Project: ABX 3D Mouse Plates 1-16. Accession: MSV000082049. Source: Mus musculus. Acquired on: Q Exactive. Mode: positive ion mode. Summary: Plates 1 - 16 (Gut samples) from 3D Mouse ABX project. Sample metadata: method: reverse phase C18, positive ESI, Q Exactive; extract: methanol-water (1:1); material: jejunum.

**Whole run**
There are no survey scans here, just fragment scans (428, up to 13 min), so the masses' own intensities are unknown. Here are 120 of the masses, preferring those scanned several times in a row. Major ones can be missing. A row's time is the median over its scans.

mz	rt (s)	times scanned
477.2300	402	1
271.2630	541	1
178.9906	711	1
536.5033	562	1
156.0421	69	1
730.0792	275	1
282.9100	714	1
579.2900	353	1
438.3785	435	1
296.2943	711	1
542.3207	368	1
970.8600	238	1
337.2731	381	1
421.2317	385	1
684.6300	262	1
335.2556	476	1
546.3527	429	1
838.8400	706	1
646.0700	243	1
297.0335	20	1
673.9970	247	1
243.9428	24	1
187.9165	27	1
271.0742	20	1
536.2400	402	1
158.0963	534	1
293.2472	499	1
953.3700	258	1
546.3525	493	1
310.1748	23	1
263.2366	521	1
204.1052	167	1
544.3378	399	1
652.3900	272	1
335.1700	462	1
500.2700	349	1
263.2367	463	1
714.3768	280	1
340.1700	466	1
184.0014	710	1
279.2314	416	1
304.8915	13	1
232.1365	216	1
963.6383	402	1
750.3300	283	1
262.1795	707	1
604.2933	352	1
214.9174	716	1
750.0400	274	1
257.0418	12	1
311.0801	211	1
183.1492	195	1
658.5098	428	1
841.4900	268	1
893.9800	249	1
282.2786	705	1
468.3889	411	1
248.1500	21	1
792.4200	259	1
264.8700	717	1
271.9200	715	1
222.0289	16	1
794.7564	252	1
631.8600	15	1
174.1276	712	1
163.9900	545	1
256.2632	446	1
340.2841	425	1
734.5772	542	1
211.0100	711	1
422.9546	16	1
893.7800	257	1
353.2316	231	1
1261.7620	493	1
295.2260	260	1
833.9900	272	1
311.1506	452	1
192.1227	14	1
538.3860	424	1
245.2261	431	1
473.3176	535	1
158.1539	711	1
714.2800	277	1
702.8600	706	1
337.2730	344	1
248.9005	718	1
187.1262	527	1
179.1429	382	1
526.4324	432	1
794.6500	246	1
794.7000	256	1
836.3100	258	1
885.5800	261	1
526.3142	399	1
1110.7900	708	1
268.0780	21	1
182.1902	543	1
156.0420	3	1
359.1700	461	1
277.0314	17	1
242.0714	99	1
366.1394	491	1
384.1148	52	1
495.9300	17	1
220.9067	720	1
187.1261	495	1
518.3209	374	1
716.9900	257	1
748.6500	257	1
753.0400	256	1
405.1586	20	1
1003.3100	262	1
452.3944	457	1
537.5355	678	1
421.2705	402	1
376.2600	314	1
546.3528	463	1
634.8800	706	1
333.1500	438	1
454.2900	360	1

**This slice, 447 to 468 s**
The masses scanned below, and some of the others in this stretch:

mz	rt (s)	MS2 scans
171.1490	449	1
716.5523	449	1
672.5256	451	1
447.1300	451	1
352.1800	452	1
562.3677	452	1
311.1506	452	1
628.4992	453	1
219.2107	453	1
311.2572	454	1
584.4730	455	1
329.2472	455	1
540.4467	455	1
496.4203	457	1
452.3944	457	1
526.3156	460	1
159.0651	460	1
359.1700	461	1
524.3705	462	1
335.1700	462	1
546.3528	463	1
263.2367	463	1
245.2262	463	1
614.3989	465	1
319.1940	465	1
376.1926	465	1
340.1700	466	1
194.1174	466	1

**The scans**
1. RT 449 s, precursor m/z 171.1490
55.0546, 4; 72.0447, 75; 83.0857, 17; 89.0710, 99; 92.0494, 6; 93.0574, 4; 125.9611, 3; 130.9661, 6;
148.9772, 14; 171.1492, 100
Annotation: [M+H]+ of C9H18N2O; best candidate, uncertain: 3-Cyclohexyl-1,1-dimethylurea, CN(C)C(=O)NC1CCCCC1.
Candidates for C9H18N2O [M+H]+, with the chance of each: 0.58 3-Cyclohexyl-1,1-dimethylurea, CN(C)C(=O)NC1CCCCC1 | 0.42 none of these
Peak assignments: m/z 171.1492 precursor | m/z 92.0494 C6H6N+ | m/z 89.0710 C3H9N2O+ (C6H10 lost) | m/z 83.0857 C6H11+ (C3H8N2O lost) | m/z 72.0447 C3H6NO+ (C6H13N lost) | m/z 55.0546 C4H7+ (C5H12N2O lost)

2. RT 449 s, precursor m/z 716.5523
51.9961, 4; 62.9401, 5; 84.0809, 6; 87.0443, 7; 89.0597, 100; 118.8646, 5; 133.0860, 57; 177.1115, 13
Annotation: Likely formula C36H74O12 ([M+NH4]+, ion C36H78NO12+). Class: Organooxygen compounds.
Candidates for C36H74O12 [M+NH4]+, with the chance of each: 0.46 CCCCCCCCCCCCCCOCCOCCOCCOCCOCCOCCOCCOCCOCCOCCOCCO | 0.54 none of these
Peak assignments: m/z 177.1115 C8H17O4+ | m/z 133.0860 C6H13O3+ | m/z 89.0597 C4H9O2+ | m/z 87.0443 C4H7O2+

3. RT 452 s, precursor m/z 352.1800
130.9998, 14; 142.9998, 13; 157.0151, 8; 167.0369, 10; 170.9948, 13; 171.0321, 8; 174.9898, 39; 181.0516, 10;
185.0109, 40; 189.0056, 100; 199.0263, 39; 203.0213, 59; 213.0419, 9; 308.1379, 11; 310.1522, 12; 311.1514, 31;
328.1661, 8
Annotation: Reads as metal adduct ion.

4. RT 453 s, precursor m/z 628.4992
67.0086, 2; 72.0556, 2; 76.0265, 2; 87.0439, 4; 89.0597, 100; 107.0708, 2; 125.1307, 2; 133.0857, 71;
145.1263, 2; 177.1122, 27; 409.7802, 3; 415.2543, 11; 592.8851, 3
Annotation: [M+NH4]+ of C32H66O10; a weak lead is CCCCCCCCCCCCCCOCCOCCOCCOCCOCCOCCOCCOCCOCCO or something close to it. Class: Organooxygen compounds.
Peak assignments: m/z 415.2543 C18H39O10+ | m/z 177.1122 C8H17O4+ | m/z 133.0857 C6H13O3+ | m/z 89.0597 C4H9O2+

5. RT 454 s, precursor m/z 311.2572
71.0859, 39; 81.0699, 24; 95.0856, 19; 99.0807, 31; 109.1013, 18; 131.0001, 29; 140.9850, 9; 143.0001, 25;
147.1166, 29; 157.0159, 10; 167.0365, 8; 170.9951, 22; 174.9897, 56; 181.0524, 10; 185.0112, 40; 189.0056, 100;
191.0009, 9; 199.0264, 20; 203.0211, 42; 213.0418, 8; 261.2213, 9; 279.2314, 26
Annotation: Ion formula probably C19H35O3+. Some main peaks are unassigned, so the spectrum may be mixed.

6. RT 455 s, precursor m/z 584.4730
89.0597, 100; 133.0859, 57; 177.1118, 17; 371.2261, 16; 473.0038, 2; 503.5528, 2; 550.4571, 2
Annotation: [M+NH4]+ of C30H62O9; a weak lead is CCCCCCCCCCCCCCOCCOCCOCCOCCOCCOCCOCCOCCO or something close to it. Class: Organooxygen compounds.
Peak assignments: m/z 371.2261 C16H35O9+ | m/z 177.1118 C8H17O4+ | m/z 133.0859 C6H13O3+ | m/z 89.0597 C4H9O2+

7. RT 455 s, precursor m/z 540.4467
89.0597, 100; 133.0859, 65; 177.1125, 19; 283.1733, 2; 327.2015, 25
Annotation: [M+NH4]+ of C28H58O8; a weak lead is CCCCCCCCCCCCCCOCCOCCOCCOCCOCCOCCOCCO or something close to it. Class: Organooxygen compounds.
Peak assignments: m/z 327.2015 C14H31O8+

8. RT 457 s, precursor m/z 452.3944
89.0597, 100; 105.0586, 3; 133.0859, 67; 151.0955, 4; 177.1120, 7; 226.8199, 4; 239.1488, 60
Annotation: Likely CCCCCCCCCCCCCCOCCOCCOCCOCCOCCO or a close isomer (C24H50O6, [M+NH4]+). Class: Organooxygen compounds.
Peak assignments: m/z 239.1488 C10H23O6+ | m/z 151.0955 C6H15O4+

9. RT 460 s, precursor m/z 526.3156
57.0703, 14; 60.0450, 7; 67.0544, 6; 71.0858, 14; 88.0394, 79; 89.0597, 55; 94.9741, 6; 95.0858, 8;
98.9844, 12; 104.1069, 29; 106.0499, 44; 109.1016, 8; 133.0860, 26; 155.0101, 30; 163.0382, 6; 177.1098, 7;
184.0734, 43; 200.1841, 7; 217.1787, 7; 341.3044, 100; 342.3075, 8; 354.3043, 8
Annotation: A weak lead: LPS 18:0, C24H48NO9P, [M+H]+.
Peak assignments: m/z 341.3044 C21H41O3+ (C3H8NO6P lost) | m/z 184.0734 C5H15NO4P+ | m/z 163.0382 C9H7O3+ | m/z 155.0101 C3H8O5P+ | m/z 133.0860 C6H13O3+ | m/z 109.1016 C8H13+ | m/z 106.0499 C3H8NO3+ | m/z 104.1069 C5H14NO+ | m/z 98.9844 H4O4P+ | m/z 95.0858 C7H11+ | m/z 89.0597 C4H9O2+ | m/z 88.0394 C3H6NO2+ | m/z 71.0858 C5H11+ | m/z 67.0544 C5H7+ | m/z 60.0450 C2H6NO+ | m/z 57.0703 C4H9+

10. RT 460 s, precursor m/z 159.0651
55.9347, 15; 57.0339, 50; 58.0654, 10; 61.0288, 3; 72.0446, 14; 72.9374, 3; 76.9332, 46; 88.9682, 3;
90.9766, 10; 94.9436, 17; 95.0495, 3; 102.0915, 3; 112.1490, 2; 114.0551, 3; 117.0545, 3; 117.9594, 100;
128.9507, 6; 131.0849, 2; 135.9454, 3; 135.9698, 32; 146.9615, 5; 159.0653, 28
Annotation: Likely formula C7H10O4 ([M+H]+, ion C7H11O4+).

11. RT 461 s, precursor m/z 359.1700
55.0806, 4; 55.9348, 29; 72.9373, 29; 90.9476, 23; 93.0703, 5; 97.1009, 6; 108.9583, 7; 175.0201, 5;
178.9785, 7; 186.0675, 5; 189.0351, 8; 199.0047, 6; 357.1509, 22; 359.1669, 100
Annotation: Likely iron adduct ion: FeC17H35O2S+. This scan alone may not settle the call.

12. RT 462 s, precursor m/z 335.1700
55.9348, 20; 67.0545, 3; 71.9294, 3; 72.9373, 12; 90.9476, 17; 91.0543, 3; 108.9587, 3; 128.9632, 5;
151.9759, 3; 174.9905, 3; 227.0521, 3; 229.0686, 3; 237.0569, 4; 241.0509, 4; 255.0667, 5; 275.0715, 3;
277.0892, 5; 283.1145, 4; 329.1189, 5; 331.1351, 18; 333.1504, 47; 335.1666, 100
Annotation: Low-mass fragments fit 91.0543 C7H7+, 67.0545 C5H7+. No confident formula. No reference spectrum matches.

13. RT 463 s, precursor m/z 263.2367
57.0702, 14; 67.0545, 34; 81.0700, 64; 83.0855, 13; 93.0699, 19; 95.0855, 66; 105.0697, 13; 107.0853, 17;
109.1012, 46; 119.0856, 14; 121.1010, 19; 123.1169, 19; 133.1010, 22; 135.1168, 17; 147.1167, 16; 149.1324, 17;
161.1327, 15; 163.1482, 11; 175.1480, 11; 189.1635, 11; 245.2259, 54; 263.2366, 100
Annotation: Ion formula C18H31O+; adduct and structure open. Class: Fatty Acyls.
Peak assignments: m/z 263.2366 precursor | m/z 245.2259 C18H29+ (H2O lost) | m/z 189.1635 C14H21+ (C4H10O lost) | m/z 175.1480 C13H19+ (C5H12O lost) | m/z 163.1482 C12H19+ (C6H12O lost) | m/z 161.1327 C12H17+ (C6H14O lost) | m/z 149.1324 C11H17+ (C7H14O lost) | m/z 147.1167 C11H15+ (C7H16O lost) | m/z 135.1168 C10H15+ (C8H16O lost) | m/z 133.1010 C10H13+ (C8H18O lost) | m/z 123.1169 C9H15+ (C9H16O lost) | m/z 121.1010 C9H13+ (C9H18O lost) | m/z 119.0856 C9H11+ (C9H20O lost) | m/z 109.1012 C8H13+ (C10H18O lost) | m/z 107.0853 C8H11+ (C10H20O lost) | m/z 105.0697 C8H9+ (C10H22O lost) | m/z 95.0855 C7H11+ (C11H20O lost) | m/z 93.0699 C7H9+ (C11H22O lost) | m/z 83.0855 C6H11+ (C12H20O lost) | m/z 81.0700 C6H9+ (C12H22O lost) | m/z 67.0545 C5H7+ (C13H24O lost) | m/z 57.0702 C4H9+

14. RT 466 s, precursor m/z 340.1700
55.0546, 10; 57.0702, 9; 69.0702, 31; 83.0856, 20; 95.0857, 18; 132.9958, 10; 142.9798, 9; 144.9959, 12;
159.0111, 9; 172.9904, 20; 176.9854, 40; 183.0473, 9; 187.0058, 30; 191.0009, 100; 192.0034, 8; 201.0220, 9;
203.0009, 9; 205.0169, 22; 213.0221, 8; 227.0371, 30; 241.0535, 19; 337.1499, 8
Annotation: Low-mass fragments fit 95.0857 C7H11+, 83.0856 C6H11+, 69.0702 C5H9+, 57.0702 C4H9+, 55.0546 C4H7+. No confident formula. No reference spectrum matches.

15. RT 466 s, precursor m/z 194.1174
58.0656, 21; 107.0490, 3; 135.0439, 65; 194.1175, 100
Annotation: [M]+ of C11H16NO2; best candidate, uncertain: (4-carboxyphenyl)methyl-trimethylazanium, C[N+](C)(C)Cc1ccc(C(=O)O)cc1.
Candidates for C11H16NO2 [M]+, with the chance of each: 0.58 (4-carboxyphenyl)methyl-trimethylazanium, C[N+](C)(C)Cc1ccc(C(=O)O)cc1 | 0.06 (3-carboxyphenyl)methyl-trimethylazanium, C[N+](C)(C)Cc1cccc(C(=O)O)c1 | 0.36 none of these
Peak assignments: m/z 194.1175 precursor | m/z 135.0439 C8H7O2+ (C3H9N lost) | m/z 107.0490 C7H7O+ (C4H9NO lost) | m/z 58.0656 C3H8N+ (C8H8O2 lost)

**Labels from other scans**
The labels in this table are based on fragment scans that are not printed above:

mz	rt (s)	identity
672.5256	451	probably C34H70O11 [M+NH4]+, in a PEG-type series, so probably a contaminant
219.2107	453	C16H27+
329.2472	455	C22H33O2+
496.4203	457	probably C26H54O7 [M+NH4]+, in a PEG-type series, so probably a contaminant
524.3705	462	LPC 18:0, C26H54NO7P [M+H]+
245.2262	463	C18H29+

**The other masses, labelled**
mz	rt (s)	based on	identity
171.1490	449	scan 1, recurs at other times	tentatively 3-Cyclohexyl-1,1-dimethylurea, C9H18N2O [M+H]+ (perhaps background, or a peak's tail)
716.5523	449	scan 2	probably C36H74O12 [M+NH4]+, in a PEG-type series, so probably a contaminant
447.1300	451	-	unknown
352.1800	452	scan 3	probably a metal adduct ion
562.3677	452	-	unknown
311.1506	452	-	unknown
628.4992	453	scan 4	tentatively CCCCCCCCCCCCCCOCCOCCOCCOCCOCCOCCOCCOCCOCCO or an isomer, C32H66O10 [M+NH4]+, usually a lab contaminant
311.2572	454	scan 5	tentatively C19H35O3+ (the spectrum may be mixed)
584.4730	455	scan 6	tentatively CCCCCCCCCCCCCCOCCOCCOCCOCCOCCOCCOCCOCCO or an isomer, C30H62O9 [M+NH4]+, usually a lab contaminant
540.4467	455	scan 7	tentatively CCCCCCCCCCCCCCOCCOCCOCCOCCOCCOCCOCCO or an isomer, C28H58O8 [M+NH4]+, usually a lab contaminant
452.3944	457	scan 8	likely CCCCCCCCCCCCCCOCCOCCOCCOCCOCCO or an isomer, C24H50O6 [M+NH4]+, usually a lab contaminant
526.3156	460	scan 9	tentatively LPS 18:0, C24H48NO9P [M+H]+
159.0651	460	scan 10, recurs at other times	probably C7H10O4 [M+H]+ (perhaps background, or a peak's tail)
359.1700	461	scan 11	probably an iron adduct ion
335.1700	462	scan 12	unknown
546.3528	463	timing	probably [M+Na]+ of the molecule that gives 524.3705 (LPC 18:0)
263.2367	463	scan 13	C18H31O+
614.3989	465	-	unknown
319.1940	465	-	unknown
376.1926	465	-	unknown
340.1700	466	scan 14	unknown
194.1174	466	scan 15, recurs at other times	tentatively (4-carboxyphenyl)methyl-trimethylazanium, C11H16NO2 [M]+, usually a lab contaminant (perhaps background, or a peak's tail)

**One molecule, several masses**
- At 462 s, 2 masses probably come from one molecule, LPC 18:0 (C26H54NO7P): 524.3705 [M+H]+ and 546.3528 [M+Na]+.